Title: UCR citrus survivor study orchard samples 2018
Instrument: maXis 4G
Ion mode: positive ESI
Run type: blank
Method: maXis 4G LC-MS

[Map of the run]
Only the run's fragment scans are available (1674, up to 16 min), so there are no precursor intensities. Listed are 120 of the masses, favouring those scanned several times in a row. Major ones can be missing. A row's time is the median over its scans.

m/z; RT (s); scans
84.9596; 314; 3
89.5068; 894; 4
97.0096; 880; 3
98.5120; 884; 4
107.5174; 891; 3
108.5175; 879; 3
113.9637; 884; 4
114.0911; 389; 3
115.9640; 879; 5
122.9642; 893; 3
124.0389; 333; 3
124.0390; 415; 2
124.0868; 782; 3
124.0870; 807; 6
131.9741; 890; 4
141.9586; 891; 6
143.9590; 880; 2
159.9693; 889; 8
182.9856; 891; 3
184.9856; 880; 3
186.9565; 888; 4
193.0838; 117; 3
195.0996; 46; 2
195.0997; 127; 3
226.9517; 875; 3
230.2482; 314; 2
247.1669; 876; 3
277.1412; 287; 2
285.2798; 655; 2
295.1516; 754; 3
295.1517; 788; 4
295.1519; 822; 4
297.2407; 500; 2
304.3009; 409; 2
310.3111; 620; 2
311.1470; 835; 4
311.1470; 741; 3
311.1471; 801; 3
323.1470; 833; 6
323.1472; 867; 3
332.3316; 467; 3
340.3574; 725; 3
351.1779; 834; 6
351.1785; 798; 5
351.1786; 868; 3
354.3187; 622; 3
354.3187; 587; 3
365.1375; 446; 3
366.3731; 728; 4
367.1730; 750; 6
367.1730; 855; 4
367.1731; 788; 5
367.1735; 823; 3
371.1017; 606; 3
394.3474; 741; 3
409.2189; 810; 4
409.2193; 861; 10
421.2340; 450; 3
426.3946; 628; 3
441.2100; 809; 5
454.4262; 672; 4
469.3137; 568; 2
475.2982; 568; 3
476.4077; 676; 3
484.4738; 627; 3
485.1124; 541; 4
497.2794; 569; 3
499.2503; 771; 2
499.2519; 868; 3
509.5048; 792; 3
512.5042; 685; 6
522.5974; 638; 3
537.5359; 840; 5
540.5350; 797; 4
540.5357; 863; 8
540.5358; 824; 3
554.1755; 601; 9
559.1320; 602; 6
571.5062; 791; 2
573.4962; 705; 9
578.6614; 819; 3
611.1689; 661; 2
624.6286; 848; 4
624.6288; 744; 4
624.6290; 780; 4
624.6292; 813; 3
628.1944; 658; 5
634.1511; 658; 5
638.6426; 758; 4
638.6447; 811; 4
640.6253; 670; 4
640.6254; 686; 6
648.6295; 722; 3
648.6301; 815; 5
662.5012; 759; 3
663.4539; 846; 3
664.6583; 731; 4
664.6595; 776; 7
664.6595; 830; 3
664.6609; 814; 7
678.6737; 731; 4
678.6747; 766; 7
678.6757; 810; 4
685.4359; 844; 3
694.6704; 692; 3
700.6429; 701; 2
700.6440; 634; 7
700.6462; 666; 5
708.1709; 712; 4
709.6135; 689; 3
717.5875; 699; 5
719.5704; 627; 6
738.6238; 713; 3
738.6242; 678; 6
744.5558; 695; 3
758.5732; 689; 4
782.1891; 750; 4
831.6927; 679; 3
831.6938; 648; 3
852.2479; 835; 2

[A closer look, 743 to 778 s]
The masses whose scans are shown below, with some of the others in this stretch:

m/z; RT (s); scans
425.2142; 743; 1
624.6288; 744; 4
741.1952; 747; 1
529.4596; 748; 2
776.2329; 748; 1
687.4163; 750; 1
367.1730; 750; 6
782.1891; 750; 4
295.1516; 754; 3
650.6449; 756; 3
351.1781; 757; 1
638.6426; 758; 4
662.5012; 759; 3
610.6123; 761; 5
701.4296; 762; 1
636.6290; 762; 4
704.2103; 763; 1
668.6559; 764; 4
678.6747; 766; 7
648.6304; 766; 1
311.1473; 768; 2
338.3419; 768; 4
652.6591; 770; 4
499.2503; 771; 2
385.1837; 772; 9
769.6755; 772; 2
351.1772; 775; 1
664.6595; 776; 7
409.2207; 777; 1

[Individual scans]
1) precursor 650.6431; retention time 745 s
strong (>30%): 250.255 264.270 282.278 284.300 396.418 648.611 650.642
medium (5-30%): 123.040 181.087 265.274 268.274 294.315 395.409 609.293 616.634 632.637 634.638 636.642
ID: Level 3: Cer 42:1;O2 | C42H83NO3 | [M+H]+.
Peak formulas, by exact mass: 650.642 C42H84NO3+ precursor; 632.637 C42H82NO2+; 396.418 C26H54NO+; 294.315 C20H40N+; 282.278 C18H36NO+

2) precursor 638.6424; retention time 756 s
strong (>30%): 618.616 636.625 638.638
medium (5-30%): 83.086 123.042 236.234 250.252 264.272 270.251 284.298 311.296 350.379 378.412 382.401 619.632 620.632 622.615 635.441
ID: Formula candidates: C41H84NO3+, score 0.86. The first would be C41H83NO3 as [M+H]+. If C41H84NO3+: assigned ions: 622.615 C40H80NO3+, 620.632 C41H82NO2+, 350.379 C24H48N+, 311.296 C20H39O2+, 250.252 C17H32N+, 83.086 C6H11+. Precursor loses H2O to 620.632.

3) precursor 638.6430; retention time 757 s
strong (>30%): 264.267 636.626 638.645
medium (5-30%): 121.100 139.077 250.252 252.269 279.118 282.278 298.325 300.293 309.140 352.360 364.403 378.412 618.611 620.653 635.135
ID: Formula candidates: C41H84NO3+, score 0.31.

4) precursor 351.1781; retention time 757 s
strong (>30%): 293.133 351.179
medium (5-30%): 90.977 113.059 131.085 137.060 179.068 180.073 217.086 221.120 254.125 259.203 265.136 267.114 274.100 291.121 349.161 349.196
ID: Ion formula probably C17H28NaO6+. This spectrum alone may not be enough to confirm it.

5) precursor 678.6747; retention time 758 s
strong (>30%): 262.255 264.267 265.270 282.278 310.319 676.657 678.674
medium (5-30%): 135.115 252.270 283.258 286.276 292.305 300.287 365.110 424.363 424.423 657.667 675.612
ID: Lipid: Cer 44:1;O2 (C44H87NO3, [M+H]+).
Peak formulas, by exact mass: 678.674 C44H88NO3+ precursor; 282.278 C18H36NO+; 252.270 C17H34N+

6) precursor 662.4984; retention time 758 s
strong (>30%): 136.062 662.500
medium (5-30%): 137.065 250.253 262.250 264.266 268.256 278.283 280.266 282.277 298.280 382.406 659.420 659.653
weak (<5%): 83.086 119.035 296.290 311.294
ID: Ion formula probably C40H64N5O3+. A better scan would help confirm this.
Possible structures for C40H63N5O3 [M+H]+ (probability): adenosylhopane, CC(CCC1OC(n2cnc3c(N)ncnc32)C(O)C1O)C1CCC2(C)C1CCC1(C)C2CCC2C3(C)CCCC(C)(C)C3CCC21C: 0.24; none of these: 0.76
Peak formulas, by exact mass: 662.500 C40H64N5O3+ precursor; 382.406 C25H52NO+; 311.294 C20H39O2+; 278.283 C19H36N+; 262.250 C13H32N3O2+; 250.253 C17H32N+; 136.062 C5H6N5+; 119.035 C5H3N4+; 83.086 C6H11+

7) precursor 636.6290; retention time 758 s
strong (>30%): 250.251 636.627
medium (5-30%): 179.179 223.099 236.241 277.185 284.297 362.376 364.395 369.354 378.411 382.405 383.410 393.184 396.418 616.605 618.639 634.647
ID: Ion formula probably C41H82NO3+.

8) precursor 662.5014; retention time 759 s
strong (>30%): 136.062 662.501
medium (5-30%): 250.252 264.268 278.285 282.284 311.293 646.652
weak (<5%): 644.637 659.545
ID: Ion formula probably C40H64N5O3+.
Possible structures for C40H63N5O3 [M+H]+ (probability): adenosylhopane, CC(CCC1OC(n2cnc3c(N)ncnc32)C(O)C1O)C1CCC2(C)C1CCC1(C)C2CCC2C3(C)CCCC(C)(C)C3CCC21C: 0.38; CC(CCC1OC(n2cnc3c(N)ncnc32)C(O)C1O)C1CC2CCC3(C)C(CCC4C5(C)CCCC(C)(C)C5CCC43C)C2(C)C1: 0.06; none of these: 0.56
Peak formulas, by exact mass: 662.501 C40H64N5O3+ precursor; 278.285 C19H36N+; 264.268 C18H34N+; 250.252 C17H32N+; 136.062 C5H6N5+

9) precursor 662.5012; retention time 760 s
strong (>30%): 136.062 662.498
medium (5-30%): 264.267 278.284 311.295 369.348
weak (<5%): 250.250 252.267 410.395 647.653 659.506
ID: Ion formula probably C40H64N5O3+. A better scan would help confirm this.
Possible structures for C40H63N5O3 [M+H]+ (probability): adenosylhopane, CC(CCC1OC(n2cnc3c(N)ncnc32)C(O)C1O)C1CCC2(C)C1CCC1(C)C2CCC2C3(C)CCCC(C)(C)C3CCC21C: 0.24; CC(CCC1OC(n2cnc3c(N)ncnc32)C(O)C1O)C1CC2CCC3(C)C(CCC4C5(C)CCCC(C)(C)C5CCC43C)C2(C)C1: 0.15; none of these: 0.61
Peak formulas, by exact mass: 662.498 C40H64N5O3+ precursor; 369.348 C22H45N2O2+; 311.295 C20H39O2+; 278.284 C19H36N+; 136.062 C5H6N5+

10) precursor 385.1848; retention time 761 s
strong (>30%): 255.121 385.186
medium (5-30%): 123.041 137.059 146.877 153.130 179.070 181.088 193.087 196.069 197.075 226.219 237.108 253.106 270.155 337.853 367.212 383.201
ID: Unknown.

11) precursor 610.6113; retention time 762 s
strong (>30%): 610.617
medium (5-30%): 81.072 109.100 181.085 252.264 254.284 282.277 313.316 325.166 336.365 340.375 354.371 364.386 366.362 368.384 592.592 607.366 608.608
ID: Low-mass fragments fit 109.100 C8H13+.

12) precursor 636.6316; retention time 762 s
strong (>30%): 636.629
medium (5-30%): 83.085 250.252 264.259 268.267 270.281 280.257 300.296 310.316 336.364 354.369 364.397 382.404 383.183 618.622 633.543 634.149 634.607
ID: Ion formula probably C41H82NO3+. A better scan would help confirm this.

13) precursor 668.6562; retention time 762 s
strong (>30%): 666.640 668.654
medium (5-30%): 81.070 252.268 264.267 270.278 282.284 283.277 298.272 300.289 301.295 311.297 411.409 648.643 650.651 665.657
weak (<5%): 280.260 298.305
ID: C42H86NO4+; most likely C42H85NO4 as [M+H]+. No structure assigned.

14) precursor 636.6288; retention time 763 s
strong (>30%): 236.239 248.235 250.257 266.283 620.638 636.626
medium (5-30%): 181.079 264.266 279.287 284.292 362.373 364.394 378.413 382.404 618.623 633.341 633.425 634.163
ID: Ion formula probably C41H82NO3+.

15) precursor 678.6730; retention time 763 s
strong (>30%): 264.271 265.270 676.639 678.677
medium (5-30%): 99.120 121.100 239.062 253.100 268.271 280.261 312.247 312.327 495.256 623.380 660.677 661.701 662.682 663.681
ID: Ion formula probably C44H88NO3+. A better scan would help confirm this. Much of the strong signal is not assigned to this ion.

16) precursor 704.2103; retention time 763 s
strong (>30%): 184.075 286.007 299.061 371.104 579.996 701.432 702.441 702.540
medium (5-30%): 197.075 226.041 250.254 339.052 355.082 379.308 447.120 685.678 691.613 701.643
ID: No confident match or formula.

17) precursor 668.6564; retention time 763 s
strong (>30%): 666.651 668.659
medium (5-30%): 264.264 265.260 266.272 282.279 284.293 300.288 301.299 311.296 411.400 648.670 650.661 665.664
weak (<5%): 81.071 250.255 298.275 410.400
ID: Ion formula probably C42H86NO4+. A better scan would help confirm this.

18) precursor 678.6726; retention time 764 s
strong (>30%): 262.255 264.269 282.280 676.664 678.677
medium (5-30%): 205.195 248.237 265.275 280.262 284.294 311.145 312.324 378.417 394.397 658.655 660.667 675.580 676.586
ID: Fragments are those of a ceramide. Mass fits Cer 44:1;O2, C44H87NO3, as [M+H]+.
Peak formulas, by exact mass: 678.677 C44H88NO3+ precursor; 660.667 C44H86NO2+; 312.324 C20H42NO+; 284.294 C18H38NO+; 282.280 C18H36NO+; 280.262 C18H34NO+; 264.269 C18H34N+; 248.237 C17H30N+; 205.195 C15H25+

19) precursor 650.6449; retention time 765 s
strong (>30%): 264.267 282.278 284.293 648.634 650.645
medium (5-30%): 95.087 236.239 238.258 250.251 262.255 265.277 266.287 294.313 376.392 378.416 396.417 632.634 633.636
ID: Lipid: Cer 18:1;O2/24:0 (C42H83NO3, [M+H]+).
Peak formulas, by exact mass: 650.645 C42H84NO3+ precursor; 632.634 C42H82NO2+; 376.392 C26H50N+; 282.278 C18H36NO+; 264.267 C18H34N+

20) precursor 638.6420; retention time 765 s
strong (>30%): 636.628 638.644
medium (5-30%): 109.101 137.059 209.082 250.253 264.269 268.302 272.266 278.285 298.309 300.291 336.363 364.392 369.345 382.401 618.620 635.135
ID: Low-mass fragments fit 109.101 C8H13+.

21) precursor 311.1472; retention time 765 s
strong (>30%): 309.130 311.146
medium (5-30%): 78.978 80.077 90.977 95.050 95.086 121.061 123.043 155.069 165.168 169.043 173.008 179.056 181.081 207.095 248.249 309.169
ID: Ion formula probably C14H24NaO6+. A better scan would help confirm this.

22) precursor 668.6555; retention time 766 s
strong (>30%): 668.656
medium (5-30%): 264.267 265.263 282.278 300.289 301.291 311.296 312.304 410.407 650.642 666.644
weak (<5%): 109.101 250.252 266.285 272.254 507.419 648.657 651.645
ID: Ion formula probably C42H86NO4+.

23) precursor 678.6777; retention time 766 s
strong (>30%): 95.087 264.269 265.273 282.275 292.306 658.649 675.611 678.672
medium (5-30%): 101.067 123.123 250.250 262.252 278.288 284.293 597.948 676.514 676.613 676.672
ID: Ion formula probably C44H88NO3+. Much of the strong signal is not assigned to this ion.

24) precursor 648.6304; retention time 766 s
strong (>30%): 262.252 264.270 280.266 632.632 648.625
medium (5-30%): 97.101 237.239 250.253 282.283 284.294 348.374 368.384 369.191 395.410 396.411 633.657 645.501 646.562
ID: Ion formula probably C42H82NO3+.

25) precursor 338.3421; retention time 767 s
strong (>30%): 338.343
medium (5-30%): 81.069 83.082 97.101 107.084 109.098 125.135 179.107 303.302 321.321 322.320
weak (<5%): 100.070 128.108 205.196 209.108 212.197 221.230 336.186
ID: Composition C22H44NO+; not identified further.

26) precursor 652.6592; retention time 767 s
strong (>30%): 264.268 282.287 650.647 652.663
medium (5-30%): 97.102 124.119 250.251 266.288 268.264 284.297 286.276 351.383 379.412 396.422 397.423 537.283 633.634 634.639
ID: Ion formula probably C42H86NO3+.

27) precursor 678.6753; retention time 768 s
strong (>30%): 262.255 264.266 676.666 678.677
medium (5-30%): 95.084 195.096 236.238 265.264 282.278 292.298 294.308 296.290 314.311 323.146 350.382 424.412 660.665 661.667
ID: Lipid: Cer 44:1;O2 (C44H87NO3, [M+H]+). Only the total of carbons and double bonds is known.
Peak formulas, by exact mass: 678.677 C44H88NO3+ precursor; 660.665 C44H86NO2+; 282.278 C18H36NO+; 236.238 C16H30N+

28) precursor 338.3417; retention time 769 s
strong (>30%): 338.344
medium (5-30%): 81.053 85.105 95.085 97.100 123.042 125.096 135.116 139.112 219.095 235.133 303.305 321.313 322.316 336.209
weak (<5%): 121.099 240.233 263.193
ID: Ion formula probably C22H44NO+.

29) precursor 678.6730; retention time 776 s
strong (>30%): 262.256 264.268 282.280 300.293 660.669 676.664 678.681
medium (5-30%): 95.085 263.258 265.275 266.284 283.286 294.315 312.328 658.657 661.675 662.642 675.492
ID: The fragments point to ceramide: Cer 18:1;O2/26:0, C44H87NO3, [M+H]+.
Peak formulas, by exact mass: 678.681 C44H88NO3+ precursor; 662.642 C43H84NO3+; 294.315 C20H40N+; 282.280 C18H36NO+; 266.284 C18H36N+; 264.268 C18H34N+; 95.085 C7H11+

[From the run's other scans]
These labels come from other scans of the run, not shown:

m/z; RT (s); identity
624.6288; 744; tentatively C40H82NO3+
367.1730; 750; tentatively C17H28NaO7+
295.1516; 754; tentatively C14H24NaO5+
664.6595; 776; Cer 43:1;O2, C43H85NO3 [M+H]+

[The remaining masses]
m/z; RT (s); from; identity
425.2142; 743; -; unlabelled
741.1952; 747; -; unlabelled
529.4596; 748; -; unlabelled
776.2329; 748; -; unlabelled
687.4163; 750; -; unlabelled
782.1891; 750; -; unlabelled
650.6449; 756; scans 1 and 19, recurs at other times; Cer 42:1;O2, C42H83NO3 [M+H]+ (perhaps background, or a peak's tail)
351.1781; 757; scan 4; tentatively C17H28NaO6+
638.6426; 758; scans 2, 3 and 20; unlabelled
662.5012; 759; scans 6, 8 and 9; tentatively C40H64N5O3+
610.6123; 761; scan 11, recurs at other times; unlabelled (perhaps background, or a peak's tail)
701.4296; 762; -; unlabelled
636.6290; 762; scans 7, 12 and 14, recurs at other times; tentatively C41H82NO3+ (perhaps background, or a peak's tail)
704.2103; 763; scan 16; unlabelled
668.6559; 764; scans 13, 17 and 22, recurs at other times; probably C42H85NO4 [M+H]+ (perhaps background, or a peak's tail)
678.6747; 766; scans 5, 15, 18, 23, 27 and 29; Cer 44:1;O2, C44H87NO3 [M+H]+
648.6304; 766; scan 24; tentatively C42H82NO3+
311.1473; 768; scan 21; tentatively C14H24NaO6+
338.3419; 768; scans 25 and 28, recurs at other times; probably C22H44NO+ (perhaps background, or a peak's tail)
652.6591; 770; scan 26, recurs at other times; tentatively C42H86NO3+ (perhaps background, or a peak's tail)
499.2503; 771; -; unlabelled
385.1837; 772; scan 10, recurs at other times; unlabelled (perhaps background, or a peak's tail)
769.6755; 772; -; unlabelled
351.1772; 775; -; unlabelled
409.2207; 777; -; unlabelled